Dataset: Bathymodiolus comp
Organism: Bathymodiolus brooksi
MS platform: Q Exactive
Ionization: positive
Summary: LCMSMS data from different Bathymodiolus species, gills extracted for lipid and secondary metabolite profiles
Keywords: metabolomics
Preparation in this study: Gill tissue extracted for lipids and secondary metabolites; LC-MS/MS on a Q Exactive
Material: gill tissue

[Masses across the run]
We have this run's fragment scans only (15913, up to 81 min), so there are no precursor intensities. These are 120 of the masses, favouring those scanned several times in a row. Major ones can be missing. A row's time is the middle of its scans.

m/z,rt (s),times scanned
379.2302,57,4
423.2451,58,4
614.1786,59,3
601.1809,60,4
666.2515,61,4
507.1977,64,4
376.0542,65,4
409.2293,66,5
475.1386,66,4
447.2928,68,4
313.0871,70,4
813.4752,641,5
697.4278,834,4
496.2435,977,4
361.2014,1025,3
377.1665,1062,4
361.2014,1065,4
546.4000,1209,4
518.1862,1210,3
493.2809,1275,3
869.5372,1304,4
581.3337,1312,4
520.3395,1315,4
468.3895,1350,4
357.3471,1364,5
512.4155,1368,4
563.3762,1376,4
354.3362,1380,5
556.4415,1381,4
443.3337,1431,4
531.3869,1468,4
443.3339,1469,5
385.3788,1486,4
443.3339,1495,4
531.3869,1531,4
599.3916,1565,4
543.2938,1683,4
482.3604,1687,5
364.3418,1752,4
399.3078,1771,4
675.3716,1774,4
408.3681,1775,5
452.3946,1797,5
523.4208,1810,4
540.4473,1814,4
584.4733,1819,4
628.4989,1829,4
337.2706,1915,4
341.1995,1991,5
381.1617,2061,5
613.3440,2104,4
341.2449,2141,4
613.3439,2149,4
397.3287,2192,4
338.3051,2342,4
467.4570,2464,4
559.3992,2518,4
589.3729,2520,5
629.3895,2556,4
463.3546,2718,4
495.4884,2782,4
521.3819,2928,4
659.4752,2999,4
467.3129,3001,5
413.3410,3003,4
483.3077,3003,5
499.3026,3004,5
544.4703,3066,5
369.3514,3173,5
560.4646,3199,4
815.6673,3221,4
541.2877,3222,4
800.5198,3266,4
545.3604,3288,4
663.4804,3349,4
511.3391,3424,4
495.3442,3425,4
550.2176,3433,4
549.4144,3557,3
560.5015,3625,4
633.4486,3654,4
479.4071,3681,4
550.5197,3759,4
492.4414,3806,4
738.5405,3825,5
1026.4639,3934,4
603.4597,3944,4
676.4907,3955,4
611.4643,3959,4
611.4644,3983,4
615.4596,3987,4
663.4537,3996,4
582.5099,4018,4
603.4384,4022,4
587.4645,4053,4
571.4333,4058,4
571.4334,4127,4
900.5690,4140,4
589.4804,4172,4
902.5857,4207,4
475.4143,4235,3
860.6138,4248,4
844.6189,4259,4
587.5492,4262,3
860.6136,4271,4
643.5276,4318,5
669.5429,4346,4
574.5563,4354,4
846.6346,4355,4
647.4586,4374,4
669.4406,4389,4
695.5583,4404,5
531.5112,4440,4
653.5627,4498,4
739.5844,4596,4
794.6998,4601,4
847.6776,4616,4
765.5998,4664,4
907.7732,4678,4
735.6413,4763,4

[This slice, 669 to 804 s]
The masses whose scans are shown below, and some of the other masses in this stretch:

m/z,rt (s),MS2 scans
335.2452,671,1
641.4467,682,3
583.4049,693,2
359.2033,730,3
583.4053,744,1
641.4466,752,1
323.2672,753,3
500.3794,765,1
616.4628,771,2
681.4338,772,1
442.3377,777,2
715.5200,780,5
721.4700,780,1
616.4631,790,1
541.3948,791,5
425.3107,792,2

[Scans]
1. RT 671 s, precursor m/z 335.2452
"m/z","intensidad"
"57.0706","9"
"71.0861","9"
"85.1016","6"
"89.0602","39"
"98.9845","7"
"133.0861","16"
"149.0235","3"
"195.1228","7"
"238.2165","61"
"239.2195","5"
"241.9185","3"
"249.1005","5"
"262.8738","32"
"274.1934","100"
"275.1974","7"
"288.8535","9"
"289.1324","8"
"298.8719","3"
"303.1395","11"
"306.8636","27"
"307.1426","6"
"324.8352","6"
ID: By mass alone: 133.0861 C6H13O3+, 89.0602 C4H9O2+, 85.1016 C6H13+, 71.0861 C5H11+. Commonly read as 133.0861 (polyethylene glycol unit), 89.0602 (polyethylene glycol unit), though other structures fit.

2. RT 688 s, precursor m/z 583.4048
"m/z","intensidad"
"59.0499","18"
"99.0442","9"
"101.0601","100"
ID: Candidate ion formulas, none certain: C29H59O11+ 0.54. Top candidate: [M+H]+ of C29H58O11. If C29H59O11+: fragments: 101.0601 C5H9O2+, 99.0442 C5H7O2+, 59.0499 C3H7O+.

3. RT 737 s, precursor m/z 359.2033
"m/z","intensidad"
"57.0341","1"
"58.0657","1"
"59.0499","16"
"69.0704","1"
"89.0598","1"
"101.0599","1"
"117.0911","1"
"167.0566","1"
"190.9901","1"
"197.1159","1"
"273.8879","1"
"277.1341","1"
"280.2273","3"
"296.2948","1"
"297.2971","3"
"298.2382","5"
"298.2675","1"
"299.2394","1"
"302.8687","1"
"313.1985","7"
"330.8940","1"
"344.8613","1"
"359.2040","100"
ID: Neutral losses: CH2O2 to 313.1985. By mass alone: 117.0911 C6H13O2+, 58.0657 C3H8N+, 57.0341 C3H5O+.

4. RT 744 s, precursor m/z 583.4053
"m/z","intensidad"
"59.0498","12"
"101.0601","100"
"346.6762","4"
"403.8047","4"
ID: Candidate ion formulas, none certain: C29H59O11+ 0.69. Top candidate: [M+H]+ of C29H58O11. If C29H59O11+: assigned product ions: 101.0601 C5H9O2+, 59.0498 C3H7O+.

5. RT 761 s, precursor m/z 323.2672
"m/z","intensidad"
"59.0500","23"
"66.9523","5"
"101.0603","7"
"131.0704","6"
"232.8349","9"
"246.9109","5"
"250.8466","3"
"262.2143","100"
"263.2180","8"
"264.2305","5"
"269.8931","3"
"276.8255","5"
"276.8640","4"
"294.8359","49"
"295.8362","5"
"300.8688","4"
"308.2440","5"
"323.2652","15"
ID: By mass alone: 101.0603 C5H9O2+.

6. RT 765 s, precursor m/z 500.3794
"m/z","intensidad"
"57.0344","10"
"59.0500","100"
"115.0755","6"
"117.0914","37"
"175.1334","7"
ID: Likely PPG (8), CC(O)COC(C)COC(C)COC(C)COC(C)COC(C)COC(C)COC(C)CO (C24H50O9, [M+NH4]+).
Structure candidates for C24H50O9 [M+NH4]+, most likely first:
- 72% PPG (8), CC(O)COC(C)COC(C)COC(C)COC(C)COC(C)COC(C)COC(C)CO
- 6% CC(O)COC(C)COC(C)COC(C)COCC(C)OCC(C)OCC(C)OCC(C)O
- 22% something else
Annotated peaks:
- 175.1334: C9H19O3+
- 117.0914: C6H13O2+
- 115.0755: C6H11O2+
- 59.0500: C3H7O+
- 57.0344: C3H5O+

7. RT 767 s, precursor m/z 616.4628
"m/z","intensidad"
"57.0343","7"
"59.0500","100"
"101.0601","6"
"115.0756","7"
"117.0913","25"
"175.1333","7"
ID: Tentatively PPG (10), CC(O)COC(C)COC(C)COC(C)COC(C)COC(C)COC(C)COC(C)COC(C)COC(C)CO (C30H62O11, [M+NH4]+). Likely class: Organooxygen compounds.
Structure candidates for C30H62O11 [M+NH4]+, most likely first:
- 57% PPG (10), CC(O)COC(C)COC(C)COC(C)COC(C)COC(C)COC(C)COC(C)COC(C)COC(C)CO
- 6% CC(O)COC(C)COC(C)COC(C)COC(C)COCC(C)OCC(C)OCC(C)OCC(C)OCC(C)O
- 37% something else
Annotated peaks:
- 175.1333: C9H19O3+
- 117.0913: C6H13O2+
- 115.0756: C6H11O2+
- 101.0601: C5H9O2+
- 59.0500: C3H7O+
- 57.0343: C3H5O+

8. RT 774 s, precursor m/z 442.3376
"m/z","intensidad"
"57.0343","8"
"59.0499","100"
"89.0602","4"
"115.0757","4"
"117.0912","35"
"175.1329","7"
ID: Likely PPG (7), CC(O)COC(C)COC(C)COC(C)COC(C)COC(C)COC(C)CO (C21H44O8, [M+NH4]+). Likely class: Organooxygen compounds.
Structure candidates for C21H44O8 [M+NH4]+, most likely first:
- 85% PPG (7), CC(O)COC(C)COC(C)COC(C)COC(C)COC(C)COC(C)CO
- 3% CC(O)COCC(C)OCC(C)OCC(C)OCC(C)OCC(C)OCC(C)O
- 12% something else
Annotated peaks:
- 175.1329: C9H19O3+
- 117.0912: C6H13O2+
- 59.0499: C3H7O+
- 57.0343: C3H5O+

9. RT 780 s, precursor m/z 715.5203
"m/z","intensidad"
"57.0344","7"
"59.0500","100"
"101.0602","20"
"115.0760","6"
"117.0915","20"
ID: Likely PPG (12), CC(O)COC(C)COC(C)COC(C)COC(C)COC(C)COC(C)COC(C)COC(C)COC(C)COC(C)COC(C)CO (C36H74O13, [M+H]+). Likely class: Organooxygen compounds.
Structure candidates for C36H74O13 [M+H]+, most likely first:
- 90% PPG (12), CC(O)COC(C)COC(C)COC(C)COC(C)COC(C)COC(C)COC(C)COC(C)COC(C)COC(C)COC(C)CO
- 10% something else
Annotated peaks:
- 117.0915: C6H13O2+
- 115.0760: C6H11O2+
- 101.0602: C5H9O2+
- 59.0500: C3H7O+
- 57.0344: C3H5O+

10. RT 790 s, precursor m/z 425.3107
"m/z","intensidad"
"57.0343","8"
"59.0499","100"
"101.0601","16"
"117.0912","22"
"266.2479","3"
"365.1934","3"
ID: Level 2: PPG (7) | C21H44O8 | [M+H]+ | CC(O)COC(C)COC(C)COC(C)COC(C)COC(C)COC(C)CO Stereochemistry is not determined.
Annotated peaks:
- 117.0912: C6H13O2+
- 59.0499: C3H7O+
- 57.0343: C3H5O+

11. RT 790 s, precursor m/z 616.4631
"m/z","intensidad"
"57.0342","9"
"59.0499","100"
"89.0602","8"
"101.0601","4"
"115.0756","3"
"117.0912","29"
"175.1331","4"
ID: Tentatively PPG (10), CC(O)COC(C)COC(C)COC(C)COC(C)COC(C)COC(C)COC(C)COC(C)COC(C)CO (C30H62O11, [M+NH4]+). Likely class: Organooxygen compounds.
Structure candidates for C30H62O11 [M+NH4]+, most likely first:
- 58% PPG (10), CC(O)COC(C)COC(C)COC(C)COC(C)COC(C)COC(C)COC(C)COC(C)COC(C)CO
- 6% CC(O)COC(C)COC(C)COC(C)COC(C)COCC(C)OCC(C)OCC(C)OCC(C)OCC(C)O
- 36% something else
Annotated peaks:
- 117.0912: C6H13O2+
- 89.0602: C4H9O2+
- 59.0499: C3H7O+
- 57.0342: C3H5O+

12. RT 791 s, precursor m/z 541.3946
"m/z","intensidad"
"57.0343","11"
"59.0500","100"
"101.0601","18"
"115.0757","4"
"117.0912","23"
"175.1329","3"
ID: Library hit: PPG (9); C27H56O10; [M+H]+; CC(O)COC(C)COC(C)COC(C)COC(C)COC(C)COC(C)COC(C)COC(C)CO. No standard was run, so an isomer is possible.
Annotated peaks:
- 175.1329: C9H19O3+
- 117.0912: C6H13O2+
- 115.0757: C6H11O2+
- 59.0500: C3H7O+
- 57.0343: C3H5O+

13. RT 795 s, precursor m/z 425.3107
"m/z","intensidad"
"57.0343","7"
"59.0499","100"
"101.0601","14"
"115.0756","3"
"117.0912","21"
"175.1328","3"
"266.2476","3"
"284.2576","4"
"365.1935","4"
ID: Neutral formula C21H44O8 ([M+H]+); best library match PPG (7), SMILES CC(O)COC(C)COC(C)COC(C)COC(C)COC(C)COC(C)CO. Isomers are not excluded.
Annotated peaks:
- 175.1328: C9H19O3+
- 117.0912: C6H13O2+
- 115.0756: C6H11O2+
- 59.0499: C3H7O+
- 57.0343: C3H5O+

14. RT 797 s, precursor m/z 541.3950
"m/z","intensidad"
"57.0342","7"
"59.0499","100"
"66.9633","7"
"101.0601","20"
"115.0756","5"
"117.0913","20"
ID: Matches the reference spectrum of PPG (9). Formula C27H56O10, ion [M+H]+, structure C(OC(C)COC(C)CO)C(C)OCC(C)OCC(C)OCC(C)OCC(C)OCC(C)OCC(C)O. No standard was run, so an isomer is possible. Class: Organooxygen compounds.
Annotated peaks:
- 117.0913: C6H13O2+
- 115.0756: C6H11O2+
- 59.0499: C3H7O+
- 57.0342: C3H5O+

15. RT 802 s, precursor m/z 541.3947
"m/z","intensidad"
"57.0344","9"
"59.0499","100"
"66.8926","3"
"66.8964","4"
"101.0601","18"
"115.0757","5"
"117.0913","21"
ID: Level 2: PPG (9) | C27H56O10 | [M+H]+ | C(C)(COC(C)COC(C)COC(C)COC(C)CO)OCC(C)OCC(C)OCC(C)OCC(C)O. Class: Organic oxygen compounds / Organooxygen compounds.
Annotated peaks:
- 117.0913: C6H13O2+
- 115.0757: C6H11O2+
- 59.0499: C3H7O+
- 57.0344: C3H5O+

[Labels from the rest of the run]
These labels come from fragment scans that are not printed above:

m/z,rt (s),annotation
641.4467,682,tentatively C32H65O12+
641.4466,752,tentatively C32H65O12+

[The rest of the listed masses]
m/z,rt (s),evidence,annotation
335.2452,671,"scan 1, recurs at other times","unassigned (perhaps background, or a peak's tail)"
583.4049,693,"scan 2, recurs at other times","unassigned (perhaps background, or a peak's tail)"
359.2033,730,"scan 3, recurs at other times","unassigned (perhaps background, or a peak's tail)"
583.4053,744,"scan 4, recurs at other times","unassigned (perhaps background, or a peak's tail)"
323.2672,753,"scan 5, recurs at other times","unassigned (perhaps background, or a peak's tail)"
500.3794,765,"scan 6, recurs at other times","likely PPG (8), C24H50O9 [M+NH4]+, usually a lab contaminant (perhaps background, or a peak's tail)"
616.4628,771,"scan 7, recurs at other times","tentatively PPG (10), C30H62O11 [M+NH4]+, usually a lab contaminant (perhaps background, or a peak's tail)"
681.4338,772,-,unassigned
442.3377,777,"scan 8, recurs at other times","likely PPG (7), C21H44O8 [M+NH4]+, usually a lab contaminant (perhaps background, or a peak's tail)"
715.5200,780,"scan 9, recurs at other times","likely PPG (12), C36H74O13 [M+H]+, usually a lab contaminant (perhaps background, or a peak's tail)"
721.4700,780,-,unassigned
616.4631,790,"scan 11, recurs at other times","tentatively PPG (10), C30H62O11 [M+NH4]+, usually a lab contaminant (perhaps background, or a peak's tail)"
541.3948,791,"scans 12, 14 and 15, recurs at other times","putatively PPG (9), C27H56O10 [M+H]+, usually a lab contaminant (perhaps background, or a peak's tail)"
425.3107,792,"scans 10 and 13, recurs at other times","putatively PPG (7), C21H44O8 [M+H]+, usually a lab contaminant (perhaps background, or a peak's tail)"